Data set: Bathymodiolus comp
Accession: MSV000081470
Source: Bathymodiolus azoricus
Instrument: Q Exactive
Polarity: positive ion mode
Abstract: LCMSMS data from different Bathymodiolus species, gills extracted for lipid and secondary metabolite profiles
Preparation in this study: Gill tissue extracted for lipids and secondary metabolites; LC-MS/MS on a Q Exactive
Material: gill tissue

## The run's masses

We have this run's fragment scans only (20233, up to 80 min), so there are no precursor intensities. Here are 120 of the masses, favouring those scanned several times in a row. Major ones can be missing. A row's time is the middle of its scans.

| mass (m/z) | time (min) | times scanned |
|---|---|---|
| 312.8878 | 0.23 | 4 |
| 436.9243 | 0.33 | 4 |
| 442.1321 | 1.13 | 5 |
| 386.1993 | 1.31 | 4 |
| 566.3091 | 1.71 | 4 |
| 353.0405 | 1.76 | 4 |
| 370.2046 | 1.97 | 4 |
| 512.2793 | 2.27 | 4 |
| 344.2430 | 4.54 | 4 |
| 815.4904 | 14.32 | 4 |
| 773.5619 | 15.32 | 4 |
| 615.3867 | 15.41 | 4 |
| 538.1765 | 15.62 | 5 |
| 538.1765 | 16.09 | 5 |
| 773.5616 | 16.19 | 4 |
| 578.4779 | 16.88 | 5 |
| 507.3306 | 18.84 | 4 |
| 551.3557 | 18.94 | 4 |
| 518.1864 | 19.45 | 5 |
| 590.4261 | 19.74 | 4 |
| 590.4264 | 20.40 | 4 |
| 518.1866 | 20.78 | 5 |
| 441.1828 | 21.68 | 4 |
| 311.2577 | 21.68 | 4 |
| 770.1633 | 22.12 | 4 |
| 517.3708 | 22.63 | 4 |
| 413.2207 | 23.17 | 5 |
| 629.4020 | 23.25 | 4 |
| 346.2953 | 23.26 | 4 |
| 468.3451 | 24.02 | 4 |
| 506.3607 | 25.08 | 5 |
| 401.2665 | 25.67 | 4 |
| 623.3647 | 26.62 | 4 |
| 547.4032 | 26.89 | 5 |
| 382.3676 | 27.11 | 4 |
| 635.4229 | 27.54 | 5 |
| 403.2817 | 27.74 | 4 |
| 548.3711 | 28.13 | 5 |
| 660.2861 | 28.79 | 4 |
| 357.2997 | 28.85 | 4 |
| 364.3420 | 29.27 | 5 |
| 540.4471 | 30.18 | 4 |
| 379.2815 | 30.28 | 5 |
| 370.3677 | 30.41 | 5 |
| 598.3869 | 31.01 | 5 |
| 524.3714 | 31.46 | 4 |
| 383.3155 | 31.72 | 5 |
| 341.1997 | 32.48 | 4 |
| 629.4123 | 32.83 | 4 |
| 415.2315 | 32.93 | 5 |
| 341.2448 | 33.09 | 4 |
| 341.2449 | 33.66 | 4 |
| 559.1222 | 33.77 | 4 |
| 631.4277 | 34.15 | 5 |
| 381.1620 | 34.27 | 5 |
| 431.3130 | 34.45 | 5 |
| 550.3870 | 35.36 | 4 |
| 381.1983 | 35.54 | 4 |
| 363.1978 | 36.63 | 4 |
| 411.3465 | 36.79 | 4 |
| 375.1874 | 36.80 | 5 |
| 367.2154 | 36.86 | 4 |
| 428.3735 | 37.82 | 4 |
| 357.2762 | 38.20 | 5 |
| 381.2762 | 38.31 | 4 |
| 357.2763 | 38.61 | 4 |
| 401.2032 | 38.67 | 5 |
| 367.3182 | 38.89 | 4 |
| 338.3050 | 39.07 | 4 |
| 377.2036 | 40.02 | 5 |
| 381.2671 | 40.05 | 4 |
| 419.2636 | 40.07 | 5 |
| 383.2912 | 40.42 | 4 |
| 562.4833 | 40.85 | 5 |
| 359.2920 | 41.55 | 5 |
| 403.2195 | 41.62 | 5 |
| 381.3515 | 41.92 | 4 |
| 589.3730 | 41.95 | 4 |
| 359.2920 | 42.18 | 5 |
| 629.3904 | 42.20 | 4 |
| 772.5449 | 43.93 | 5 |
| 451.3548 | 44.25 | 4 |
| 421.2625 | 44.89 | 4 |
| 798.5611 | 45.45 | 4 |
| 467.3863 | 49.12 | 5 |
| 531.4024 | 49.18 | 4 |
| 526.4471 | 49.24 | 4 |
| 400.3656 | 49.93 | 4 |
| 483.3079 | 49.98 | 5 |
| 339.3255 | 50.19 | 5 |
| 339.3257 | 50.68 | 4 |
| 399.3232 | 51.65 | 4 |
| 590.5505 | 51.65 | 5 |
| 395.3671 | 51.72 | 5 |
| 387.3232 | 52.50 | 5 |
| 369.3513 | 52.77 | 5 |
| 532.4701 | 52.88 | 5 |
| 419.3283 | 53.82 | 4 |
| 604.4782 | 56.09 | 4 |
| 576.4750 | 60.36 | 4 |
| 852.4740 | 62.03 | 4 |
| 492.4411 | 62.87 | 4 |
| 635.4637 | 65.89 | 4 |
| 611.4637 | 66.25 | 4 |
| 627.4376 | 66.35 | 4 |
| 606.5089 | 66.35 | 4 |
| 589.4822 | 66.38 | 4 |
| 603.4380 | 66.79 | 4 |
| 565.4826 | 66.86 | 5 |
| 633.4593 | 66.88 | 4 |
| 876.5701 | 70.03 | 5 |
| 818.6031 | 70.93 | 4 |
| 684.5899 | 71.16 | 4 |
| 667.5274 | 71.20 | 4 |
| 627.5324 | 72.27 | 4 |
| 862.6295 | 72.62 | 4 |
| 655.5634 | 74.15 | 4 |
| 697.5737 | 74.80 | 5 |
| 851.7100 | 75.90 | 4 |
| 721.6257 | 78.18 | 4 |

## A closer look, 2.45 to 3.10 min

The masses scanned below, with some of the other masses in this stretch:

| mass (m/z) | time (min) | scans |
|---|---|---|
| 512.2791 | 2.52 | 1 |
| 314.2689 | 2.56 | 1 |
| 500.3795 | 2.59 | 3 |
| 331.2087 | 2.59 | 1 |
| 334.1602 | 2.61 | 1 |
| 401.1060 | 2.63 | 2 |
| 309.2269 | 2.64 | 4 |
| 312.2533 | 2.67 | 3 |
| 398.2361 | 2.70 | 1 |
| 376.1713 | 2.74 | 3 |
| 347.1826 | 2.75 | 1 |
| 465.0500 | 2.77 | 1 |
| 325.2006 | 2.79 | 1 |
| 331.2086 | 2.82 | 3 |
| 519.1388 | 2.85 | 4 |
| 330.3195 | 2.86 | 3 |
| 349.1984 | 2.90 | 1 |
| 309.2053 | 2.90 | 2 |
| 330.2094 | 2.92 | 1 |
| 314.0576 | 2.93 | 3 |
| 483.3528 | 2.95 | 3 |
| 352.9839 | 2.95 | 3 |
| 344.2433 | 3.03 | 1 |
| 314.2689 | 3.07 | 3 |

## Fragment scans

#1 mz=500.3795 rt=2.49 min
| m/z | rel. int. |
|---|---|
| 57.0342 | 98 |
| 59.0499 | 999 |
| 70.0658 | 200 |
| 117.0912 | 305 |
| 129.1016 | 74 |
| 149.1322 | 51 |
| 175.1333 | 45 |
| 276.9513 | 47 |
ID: Ion formula C24H54NO9+; adduct and structure open. Estimated probability 0.95.
Assigned peaks: 175.1333 = C9H19O3+; 149.1322 = C11H17+; 117.0912 = C6H13O2+; 59.0499 = C3H7O+; 57.0342 = C3H5O+

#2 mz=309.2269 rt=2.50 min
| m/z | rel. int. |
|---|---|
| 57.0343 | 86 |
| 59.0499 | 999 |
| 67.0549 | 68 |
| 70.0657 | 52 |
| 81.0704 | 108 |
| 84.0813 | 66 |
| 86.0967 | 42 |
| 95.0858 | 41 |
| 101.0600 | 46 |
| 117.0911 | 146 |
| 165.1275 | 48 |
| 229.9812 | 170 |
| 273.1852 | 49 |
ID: Likely formula C15H32O6 ([M+H]+, ion C15H33O6+). Estimated probability 0.93.
Assigned peaks: 165.1275 = C11H17O+; 117.0911 = C6H13O2+; 101.0600 = C5H9O2+; 95.0858 = C7H11+; 81.0704 = C6H9+; 67.0549 = C5H7+; 59.0499 = C3H7O+; 57.0343 = C3H5O+

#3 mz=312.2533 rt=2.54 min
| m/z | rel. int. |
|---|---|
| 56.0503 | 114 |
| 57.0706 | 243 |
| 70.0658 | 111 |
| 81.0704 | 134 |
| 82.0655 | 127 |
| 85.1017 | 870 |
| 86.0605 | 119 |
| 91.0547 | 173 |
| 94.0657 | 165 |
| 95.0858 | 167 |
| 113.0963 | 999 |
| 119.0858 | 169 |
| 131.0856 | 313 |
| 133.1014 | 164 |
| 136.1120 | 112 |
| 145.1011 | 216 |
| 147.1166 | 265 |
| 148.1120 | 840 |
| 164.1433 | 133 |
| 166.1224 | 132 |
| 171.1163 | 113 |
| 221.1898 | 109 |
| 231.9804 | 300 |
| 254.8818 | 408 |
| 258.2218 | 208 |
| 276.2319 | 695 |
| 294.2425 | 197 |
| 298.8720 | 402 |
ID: Likely formula C18H33NO3 ([M+H]+, ion C18H34NO3+). Estimated probability 0.80.
Assigned peaks: 258.2218 = C18H28N+; 221.1898 = C15H25O+; 166.1224 = C10H16NO+; 164.1433 = C11H18N+; 148.1120 = C10H14N+; 147.1166 = C11H15+; 145.1011 = C11H13+; 136.1120 = C9H14N+; 133.1014 = C10H13+; 131.0856 = C10H11+; 119.0858 = C9H11+; 113.0963 = C7H13O+; 95.0858 = C7H11+; 94.0657 = C6H8N+; 91.0547 = C7H7+; 86.0605 = C4H8NO+; 85.1017 = C6H13+; 82.0655 = C5H8N+; 81.0704 = C6H9+; 70.0658 = C4H8N+; 57.0706 = C4H9+; 56.0503 = C3H6N+

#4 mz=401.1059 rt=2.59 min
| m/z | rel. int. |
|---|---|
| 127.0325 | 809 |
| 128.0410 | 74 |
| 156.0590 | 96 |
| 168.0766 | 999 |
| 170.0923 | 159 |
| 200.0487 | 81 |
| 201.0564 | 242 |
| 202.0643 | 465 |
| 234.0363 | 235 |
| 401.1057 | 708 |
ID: Likely formula C14H20N6O4S2 ([M+H]+, ion C14H21N6O4S2+). Estimated probability 0.95.
Assigned peaks: 401.1057 = C14H21N6O4S2+ (precursor); 234.0363 = C7H12N3O2S2+; 202.0643 = C7H12N3O2S+; 200.0487 = C7H10N3O2S+; 170.0923 = C7H12N3O2+; 168.0766 = C7H10N3O2+; 156.0590 = C6H10N3S+; 127.0325 = C5H7N2S+
Structure candidates for C14H20N6O4S2 [M+H]+, most likely first: ovothiol A disulfide, Cn1cnc(SSc2ncn(C)c2CC(N)C(=O)O)c1CC(N)C(=O)O, p=0.44; Cn1cnc(CC(N)C(=O)O)c1SSc1c(CC(N)C(=O)O)ncn1C, p=0.14; none of these, p=0.42

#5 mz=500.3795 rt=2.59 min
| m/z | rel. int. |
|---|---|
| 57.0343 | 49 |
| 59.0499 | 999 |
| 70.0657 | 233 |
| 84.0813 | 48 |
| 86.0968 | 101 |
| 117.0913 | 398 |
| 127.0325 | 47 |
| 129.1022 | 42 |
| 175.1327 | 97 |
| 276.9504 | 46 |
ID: Ion formula C24H54NO9+; adduct and structure open. Estimated probability 0.95.
Assigned peaks: 175.1327 = C9H19O3+; 117.0913 = C6H13O2+; 59.0499 = C3H7O+; 57.0343 = C3H5O+

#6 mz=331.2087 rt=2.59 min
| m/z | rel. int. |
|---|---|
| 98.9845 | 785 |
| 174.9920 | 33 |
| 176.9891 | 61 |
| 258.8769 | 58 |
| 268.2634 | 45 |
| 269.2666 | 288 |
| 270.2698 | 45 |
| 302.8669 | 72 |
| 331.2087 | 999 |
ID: Likely formula C15H32O6 ([M+Na]+, ion C15H32NaO6+). Another ion of the same compound would help confirm this. Estimated probability 0.91.

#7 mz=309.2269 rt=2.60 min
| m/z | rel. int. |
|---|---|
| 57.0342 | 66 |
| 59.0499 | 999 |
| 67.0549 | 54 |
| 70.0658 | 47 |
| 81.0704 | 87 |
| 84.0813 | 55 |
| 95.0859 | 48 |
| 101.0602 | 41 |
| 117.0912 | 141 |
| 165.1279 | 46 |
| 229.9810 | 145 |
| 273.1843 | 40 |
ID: Likely formula C15H32O6 ([M+H]+, ion C15H33O6+). Estimated probability 0.93.
Assigned peaks: 165.1279 = C11H17O+; 117.0912 = C6H13O2+; 101.0602 = C5H9O2+; 95.0859 = C7H11+; 81.0704 = C6H9+; 67.0549 = C5H7+; 59.0499 = C3H7O+; 57.0342 = C3H5O+

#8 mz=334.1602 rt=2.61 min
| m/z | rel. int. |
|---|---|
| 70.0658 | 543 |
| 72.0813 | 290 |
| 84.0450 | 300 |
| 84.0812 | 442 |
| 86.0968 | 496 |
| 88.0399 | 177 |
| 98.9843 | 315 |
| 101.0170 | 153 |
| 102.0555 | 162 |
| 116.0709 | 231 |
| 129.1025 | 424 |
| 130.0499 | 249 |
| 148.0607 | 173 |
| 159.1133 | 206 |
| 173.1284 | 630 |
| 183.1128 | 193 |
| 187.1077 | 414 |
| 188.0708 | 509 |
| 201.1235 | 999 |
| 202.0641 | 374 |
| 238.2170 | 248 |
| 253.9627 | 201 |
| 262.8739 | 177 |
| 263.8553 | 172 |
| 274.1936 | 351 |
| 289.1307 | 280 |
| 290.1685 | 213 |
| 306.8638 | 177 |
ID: Likely formula C13H23N3O7 ([M+H]+, ion C13H24N3O7+). Estimated probability 0.96.
Assigned peaks: 201.1235 = C9H17N2O3+; 188.0708 = C11H10NO2+; 187.1077 = C8H15N2O3+; 183.1128 = C9H15N2O2+; 173.1284 = C8H17N2O2+; 159.1133 = C7H15N2O2+; 148.0607 = C5H10NO4+; 130.0499 = C5H8NO3+; 129.1025 = C6H13N2O+; 116.0709 = C5H10NO2+; 102.0555 = C4H8NO2+; 88.0399 = C3H6NO2+; 86.0968 = C5H12N+; 84.0812 = C5H10N+; 84.0450 = C4H6NO+; 72.0813 = C4H10N+; 70.0658 = C4H8N+

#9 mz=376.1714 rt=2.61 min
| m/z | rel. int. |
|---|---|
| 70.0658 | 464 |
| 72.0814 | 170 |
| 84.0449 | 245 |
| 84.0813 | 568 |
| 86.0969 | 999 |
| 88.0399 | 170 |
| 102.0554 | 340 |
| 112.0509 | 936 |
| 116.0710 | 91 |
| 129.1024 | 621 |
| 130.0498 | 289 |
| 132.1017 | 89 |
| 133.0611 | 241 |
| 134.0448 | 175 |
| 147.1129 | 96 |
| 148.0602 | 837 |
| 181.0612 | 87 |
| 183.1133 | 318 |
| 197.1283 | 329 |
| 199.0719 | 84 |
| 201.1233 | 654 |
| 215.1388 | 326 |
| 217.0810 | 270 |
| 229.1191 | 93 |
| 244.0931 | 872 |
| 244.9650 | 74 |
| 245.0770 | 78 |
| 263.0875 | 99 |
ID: Likely formula C15H25N3O8 ([M+H]+, ion C15H26N3O8+). Estimated probability 0.98.
Assigned peaks: 263.0875 = C9H15N2O7+; 245.0770 = C9H13N2O6+; 244.0931 = C9H14N3O5+; 229.1191 = C10H17N2O4+; 215.1388 = C10H19N2O3+; 201.1233 = C9H17N2O3+; 199.0719 = C8H11N2O4+; 197.1283 = C10H17N2O2+; 183.1133 = C9H15N2O2+; 181.0612 = C8H9N2O3+; 148.0602 = C5H10NO4+; 147.1129 = C6H15N2O2+; 134.0448 = C4H8NO4+; 133.0611 = C4H9N2O3+; 132.1017 = C6H14NO2+; 130.0498 = C5H8NO3+; 129.1024 = C6H13N2O+; 116.0710 = C5H10NO2+; 112.0509 = C4H6N3O+; 102.0554 = C4H8NO2+; 88.0399 = C3H6NO2+; 86.0969 = C5H12N+; 84.0813 = C5H10N+; 84.0449 = C4H6NO+; 72.0814 = C4H10N+; 70.0658 = C4H8N+

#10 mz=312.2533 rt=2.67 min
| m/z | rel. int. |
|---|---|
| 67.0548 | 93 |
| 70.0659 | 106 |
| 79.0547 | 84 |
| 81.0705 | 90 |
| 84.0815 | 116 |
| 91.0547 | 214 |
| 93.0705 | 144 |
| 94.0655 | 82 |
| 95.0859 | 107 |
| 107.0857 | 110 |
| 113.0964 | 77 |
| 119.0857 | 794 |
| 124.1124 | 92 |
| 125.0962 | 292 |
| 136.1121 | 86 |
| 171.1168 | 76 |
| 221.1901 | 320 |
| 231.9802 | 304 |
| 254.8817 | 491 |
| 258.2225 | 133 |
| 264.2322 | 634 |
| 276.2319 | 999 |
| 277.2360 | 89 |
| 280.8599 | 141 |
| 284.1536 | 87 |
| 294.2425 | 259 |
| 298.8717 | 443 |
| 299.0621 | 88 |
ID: Ion formula C18H34NO3+; adduct and structure open. Estimated probability 0.99.
Assigned peaks: 264.2322 = C17H30NO+; 258.2225 = C18H28N+; 221.1901 = C15H25O+; 171.1168 = C13H15+; 136.1121 = C9H14N+; 125.0962 = C8H13O+; 124.1124 = C8H14N+; 119.0857 = C9H11+; 113.0964 = C7H13O+; 107.0857 = C8H11+; 95.0859 = C7H11+; 94.0655 = C6H8N+; 93.0705 = C7H9+; 91.0547 = C7H7+; 84.0815 = C5H10N+; 81.0705 = C6H9+; 79.0547 = C6H7+; 70.0659 = C4H8N+; 67.0548 = C5H7+

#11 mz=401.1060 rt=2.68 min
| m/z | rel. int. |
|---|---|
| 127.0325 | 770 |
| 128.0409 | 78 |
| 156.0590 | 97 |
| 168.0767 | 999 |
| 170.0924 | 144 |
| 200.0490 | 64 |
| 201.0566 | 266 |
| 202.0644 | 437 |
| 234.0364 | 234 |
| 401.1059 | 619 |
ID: Likely formula C14H20N6O4S2 ([M+H]+, ion C14H21N6O4S2+). Estimated probability 0.95. Likely class: Carboxylic acids and derivatives.
Assigned peaks: 401.1059 = C14H21N6O4S2+ (precursor); 234.0364 = C7H12N3O2S2+; 202.0644 = C7H12N3O2S+; 200.0490 = C7H10N3O2S+; 170.0924 = C7H12N3O2+; 168.0767 = C7H10N3O2+; 156.0590 = C6H10N3S+; 127.0325 = C5H7N2S+
Structure candidates for C14H20N6O4S2 [M+H]+, most likely first: ovothiol A disulfide, Cn1cnc(SSc2ncn(C)c2CC(N)C(=O)O)c1CC(N)C(=O)O, p=0.44; Cn1cnc(CC(N)C(=O)O)c1SSc1c(CC(N)C(=O)O)ncn1C, p=0.14; none of these, p=0.42

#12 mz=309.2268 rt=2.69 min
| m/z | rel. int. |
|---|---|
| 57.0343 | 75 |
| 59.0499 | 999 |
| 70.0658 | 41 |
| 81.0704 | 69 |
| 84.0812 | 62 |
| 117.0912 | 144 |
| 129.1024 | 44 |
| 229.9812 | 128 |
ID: Likely formula C15H32O6 ([M+H]+, ion C15H33O6+). Estimated probability 0.93.
Assigned peaks: 117.0912 = C6H13O2+; 81.0704 = C6H9+; 59.0499 = C3H7O+; 57.0343 = C3H5O+
Structure candidates for C15H32O6 [M+H]+, most likely first: PPG (5), CC(O)COC(C)COC(C)COC(C)COC(C)CO, p=0.28; CC(O)COCC(C)OC(C)COCC(C)OC(C)CO, p=0.08; CC(O)COC(C)COCC(C)OCC(C)OCC(C)O, p=0.04; OCCCOCCCOCCCOCCCOCCCO, p=0.03; none of these, p=0.57

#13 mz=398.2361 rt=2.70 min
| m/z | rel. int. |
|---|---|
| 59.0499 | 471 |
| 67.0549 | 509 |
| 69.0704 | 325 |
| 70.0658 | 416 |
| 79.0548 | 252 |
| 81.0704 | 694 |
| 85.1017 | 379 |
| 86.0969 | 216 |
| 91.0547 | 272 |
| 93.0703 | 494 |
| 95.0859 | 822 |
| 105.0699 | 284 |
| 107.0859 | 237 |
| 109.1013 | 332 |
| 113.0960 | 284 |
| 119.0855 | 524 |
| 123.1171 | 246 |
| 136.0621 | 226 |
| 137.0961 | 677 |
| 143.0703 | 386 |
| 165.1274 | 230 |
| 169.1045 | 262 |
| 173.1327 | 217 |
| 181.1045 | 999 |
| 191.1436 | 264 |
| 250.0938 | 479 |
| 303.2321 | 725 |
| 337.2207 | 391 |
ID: Formula only (level 4): C21H35NO4S, [M+H]+.
Assigned peaks: 337.2207 = C20H33O2S+; 303.2321 = C20H31O2+; 191.1436 = C13H19O+; 181.1045 = C11H17S+; 173.1327 = C13H17+; 169.1045 = C10H17S+; 165.1274 = C11H17O+; 143.0703 = C7H11O3+; 137.0961 = C9H13O+; 123.1171 = C9H15+; 119.0855 = C9H11+; 113.0960 = C7H13O+; 109.1013 = C8H13+; 107.0859 = C8H11+; 105.0699 = C8H9+; 95.0859 = C7H11+; 93.0703 = C7H9+; 91.0547 = C7H7+; 86.0969 = C5H12N+; 85.1017 = C6H13+; 81.0704 = C6H9+; 79.0548 = C6H7+; 70.0658 = C4H8N+; 69.0704 = C5H9+; 67.0549 = C5H7+; 59.0499 = C3H7O+

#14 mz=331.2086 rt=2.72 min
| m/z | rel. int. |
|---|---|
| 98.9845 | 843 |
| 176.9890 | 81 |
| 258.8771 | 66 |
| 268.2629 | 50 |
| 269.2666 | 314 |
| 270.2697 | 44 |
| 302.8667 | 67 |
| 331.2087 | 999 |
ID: Likely formula C15H32O6 ([M+Na]+, ion C15H32NaO6+). Another ion of the same compound would help confirm this. Estimated probability 0.93.

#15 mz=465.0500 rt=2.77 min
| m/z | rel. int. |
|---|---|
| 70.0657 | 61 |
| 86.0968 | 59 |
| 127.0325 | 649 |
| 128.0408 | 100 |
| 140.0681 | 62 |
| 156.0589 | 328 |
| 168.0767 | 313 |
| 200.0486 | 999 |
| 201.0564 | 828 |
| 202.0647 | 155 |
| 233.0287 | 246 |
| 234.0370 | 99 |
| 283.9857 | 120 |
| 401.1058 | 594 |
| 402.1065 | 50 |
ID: By mass alone: 168.0767 C7H10N3O2+, 86.0968 C5H12N+, 70.0657 C4H8N+.

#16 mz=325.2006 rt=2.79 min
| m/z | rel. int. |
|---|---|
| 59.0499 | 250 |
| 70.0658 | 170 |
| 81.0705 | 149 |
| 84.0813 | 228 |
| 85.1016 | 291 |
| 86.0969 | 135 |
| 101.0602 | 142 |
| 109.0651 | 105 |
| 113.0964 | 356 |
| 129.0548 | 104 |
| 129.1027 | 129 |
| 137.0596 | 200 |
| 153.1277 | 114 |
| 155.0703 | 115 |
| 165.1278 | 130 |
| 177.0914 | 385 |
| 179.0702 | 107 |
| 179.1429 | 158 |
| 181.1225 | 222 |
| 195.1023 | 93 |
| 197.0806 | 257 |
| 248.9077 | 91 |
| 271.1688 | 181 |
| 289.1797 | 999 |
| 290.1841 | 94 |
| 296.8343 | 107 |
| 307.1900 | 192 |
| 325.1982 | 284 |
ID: The ion is best explained as C18H29O5+.
Assigned peaks: 325.1982 = C18H29O5+ (precursor); 289.1797 = C18H25O3+; 197.0806 = C10H13O4+; 195.1023 = C11H15O3+; 181.1225 = C11H17O2+; 179.1429 = C12H19O+; 179.0702 = C10H11O3+; 177.0914 = C11H13O2+; 165.1278 = C11H17O+; 155.0703 = C8H11O3+; 153.1277 = C10H17O+; 137.0596 = C8H9O2+; 129.0548 = C6H9O3+; 113.0964 = C7H13O+; 109.0651 = C7H9O+; 101.0602 = C5H9O2+; 85.1016 = C6H13+; 81.0705 = C6H9+; 59.0499 = C3H7O+

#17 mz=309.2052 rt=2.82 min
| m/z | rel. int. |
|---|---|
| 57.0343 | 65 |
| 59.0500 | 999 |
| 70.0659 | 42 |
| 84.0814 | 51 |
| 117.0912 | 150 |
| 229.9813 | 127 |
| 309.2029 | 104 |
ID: By mass alone: 117.0912 C6H13O2+, 84.0814 C5H10N+.

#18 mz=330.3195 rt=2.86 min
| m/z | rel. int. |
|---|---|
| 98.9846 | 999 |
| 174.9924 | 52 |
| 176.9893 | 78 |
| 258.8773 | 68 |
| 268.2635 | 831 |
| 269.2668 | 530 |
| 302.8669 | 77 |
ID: Tentative composition C19H41N2O2+. What was isolated is the M+1 isotope of that ion.

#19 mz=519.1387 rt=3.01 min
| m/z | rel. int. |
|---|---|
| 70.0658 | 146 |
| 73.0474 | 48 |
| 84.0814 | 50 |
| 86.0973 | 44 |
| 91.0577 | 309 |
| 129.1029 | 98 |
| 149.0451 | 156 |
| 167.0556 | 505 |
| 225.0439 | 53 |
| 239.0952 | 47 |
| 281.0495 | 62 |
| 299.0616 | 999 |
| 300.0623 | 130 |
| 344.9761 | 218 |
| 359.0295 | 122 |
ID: Reads as siloxane background ion. Estimated probability 0.95.

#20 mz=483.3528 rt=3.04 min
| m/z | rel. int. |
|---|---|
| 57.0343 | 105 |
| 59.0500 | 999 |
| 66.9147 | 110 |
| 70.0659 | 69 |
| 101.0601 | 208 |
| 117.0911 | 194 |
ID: [M+H]+ of C24H50O9; best candidate, uncertain: PPG (8), CC(O)COC(C)COC(C)COC(C)COC(C)COC(C)COC(C)COC(C)CO. Estimated probability 0.57. Likely class: Organooxygen compounds.
Assigned peaks: 117.0911 = C6H13O2+; 101.0601 = C5H9O2+; 59.0500 = C3H7O+; 57.0343 = C3H5O+
Structure candidates for C24H50O9 [M+H]+, most likely first: PPG (8), CC(O)COC(C)COC(C)COC(C)COC(C)COC(C)COC(C)COC(C)CO, p=0.57; none of these, p=0.43

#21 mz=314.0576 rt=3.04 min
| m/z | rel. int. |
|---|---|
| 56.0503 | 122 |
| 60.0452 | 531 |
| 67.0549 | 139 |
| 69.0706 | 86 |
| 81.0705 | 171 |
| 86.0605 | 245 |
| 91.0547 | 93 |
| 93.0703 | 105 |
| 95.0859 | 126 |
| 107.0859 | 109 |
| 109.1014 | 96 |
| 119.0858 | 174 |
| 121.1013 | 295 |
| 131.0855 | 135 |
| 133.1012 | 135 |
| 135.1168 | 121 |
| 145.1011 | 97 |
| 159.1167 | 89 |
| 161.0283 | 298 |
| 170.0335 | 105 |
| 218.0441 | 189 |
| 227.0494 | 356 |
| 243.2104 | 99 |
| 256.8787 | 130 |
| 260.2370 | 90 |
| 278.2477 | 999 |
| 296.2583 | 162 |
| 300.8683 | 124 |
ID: By mass alone: 109.1014 C8H13+, 107.0859 C8H11+, 95.0859 C7H11+, 93.0703 C7H9+, 91.0547 C7H7+, 86.0605 C4H8NO+, 81.0705 C6H9+, 69.0706 C5H9+, 67.0549 C5H7+.

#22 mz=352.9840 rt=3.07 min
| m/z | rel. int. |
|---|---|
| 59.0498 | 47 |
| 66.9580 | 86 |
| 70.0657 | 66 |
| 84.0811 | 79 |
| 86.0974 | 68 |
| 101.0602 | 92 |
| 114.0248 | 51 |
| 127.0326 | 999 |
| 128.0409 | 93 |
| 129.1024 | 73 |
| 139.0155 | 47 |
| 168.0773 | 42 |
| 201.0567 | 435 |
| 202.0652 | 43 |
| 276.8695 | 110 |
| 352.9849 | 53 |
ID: By mass alone: 129.1024 C6H13N2O+, 101.0602 C5H9O2+, 84.0811 C5H10N+, 70.0657 C4H8N+.

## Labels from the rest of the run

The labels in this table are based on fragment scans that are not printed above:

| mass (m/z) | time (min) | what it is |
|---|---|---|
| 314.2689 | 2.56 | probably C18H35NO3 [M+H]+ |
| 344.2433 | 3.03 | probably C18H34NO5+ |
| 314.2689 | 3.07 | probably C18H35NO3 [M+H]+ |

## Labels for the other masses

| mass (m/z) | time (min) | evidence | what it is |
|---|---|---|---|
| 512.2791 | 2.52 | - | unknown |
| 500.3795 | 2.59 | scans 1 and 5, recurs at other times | C24H54NO9+ (perhaps background, or a peak's tail) |
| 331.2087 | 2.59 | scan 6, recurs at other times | probably C15H32O6 [M+Na]+ (perhaps background, or a peak's tail) |
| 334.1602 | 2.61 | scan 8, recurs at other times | probably C13H23N3O7 [M+H]+ (perhaps background, or a peak's tail) |
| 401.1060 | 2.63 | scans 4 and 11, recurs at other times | probably C14H20N6O4S2 [M+H]+ (perhaps background, or a peak's tail) |
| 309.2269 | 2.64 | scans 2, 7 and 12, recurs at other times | probably C15H32O6 [M+H]+ (perhaps background, or a peak's tail) |
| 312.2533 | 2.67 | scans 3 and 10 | probably C18H33NO3 [M+H]+ |
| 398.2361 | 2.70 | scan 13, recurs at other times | probably C21H35NO4S [M+H]+ (perhaps background, or a peak's tail) |
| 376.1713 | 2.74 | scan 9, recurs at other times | probably C15H25N3O8 [M+H]+ (perhaps background, or a peak's tail) |
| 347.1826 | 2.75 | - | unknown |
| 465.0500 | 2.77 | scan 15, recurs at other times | unknown (perhaps background, or a peak's tail) |
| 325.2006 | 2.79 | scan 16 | C18H29O5+ |
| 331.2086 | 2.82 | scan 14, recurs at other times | probably C15H32O6 [M+Na]+ (perhaps background, or a peak's tail) |
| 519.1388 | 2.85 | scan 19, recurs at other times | probably a siloxane background ion (perhaps background, or a peak's tail) |
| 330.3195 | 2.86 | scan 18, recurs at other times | perhaps an isotope peak of C19H41N2O2+ (perhaps background, or a peak's tail) |
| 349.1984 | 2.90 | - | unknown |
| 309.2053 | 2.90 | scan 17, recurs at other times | unknown (perhaps background, or a peak's tail) |
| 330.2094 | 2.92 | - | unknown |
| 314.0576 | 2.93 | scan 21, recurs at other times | unknown (perhaps background, or a peak's tail) |
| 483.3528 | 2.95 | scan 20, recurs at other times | tentatively PPG (8), C24H50O9 [M+H]+, usually a lab contaminant (perhaps background, or a peak's tail) |
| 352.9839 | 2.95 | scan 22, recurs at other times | unknown (perhaps background, or a peak's tail) |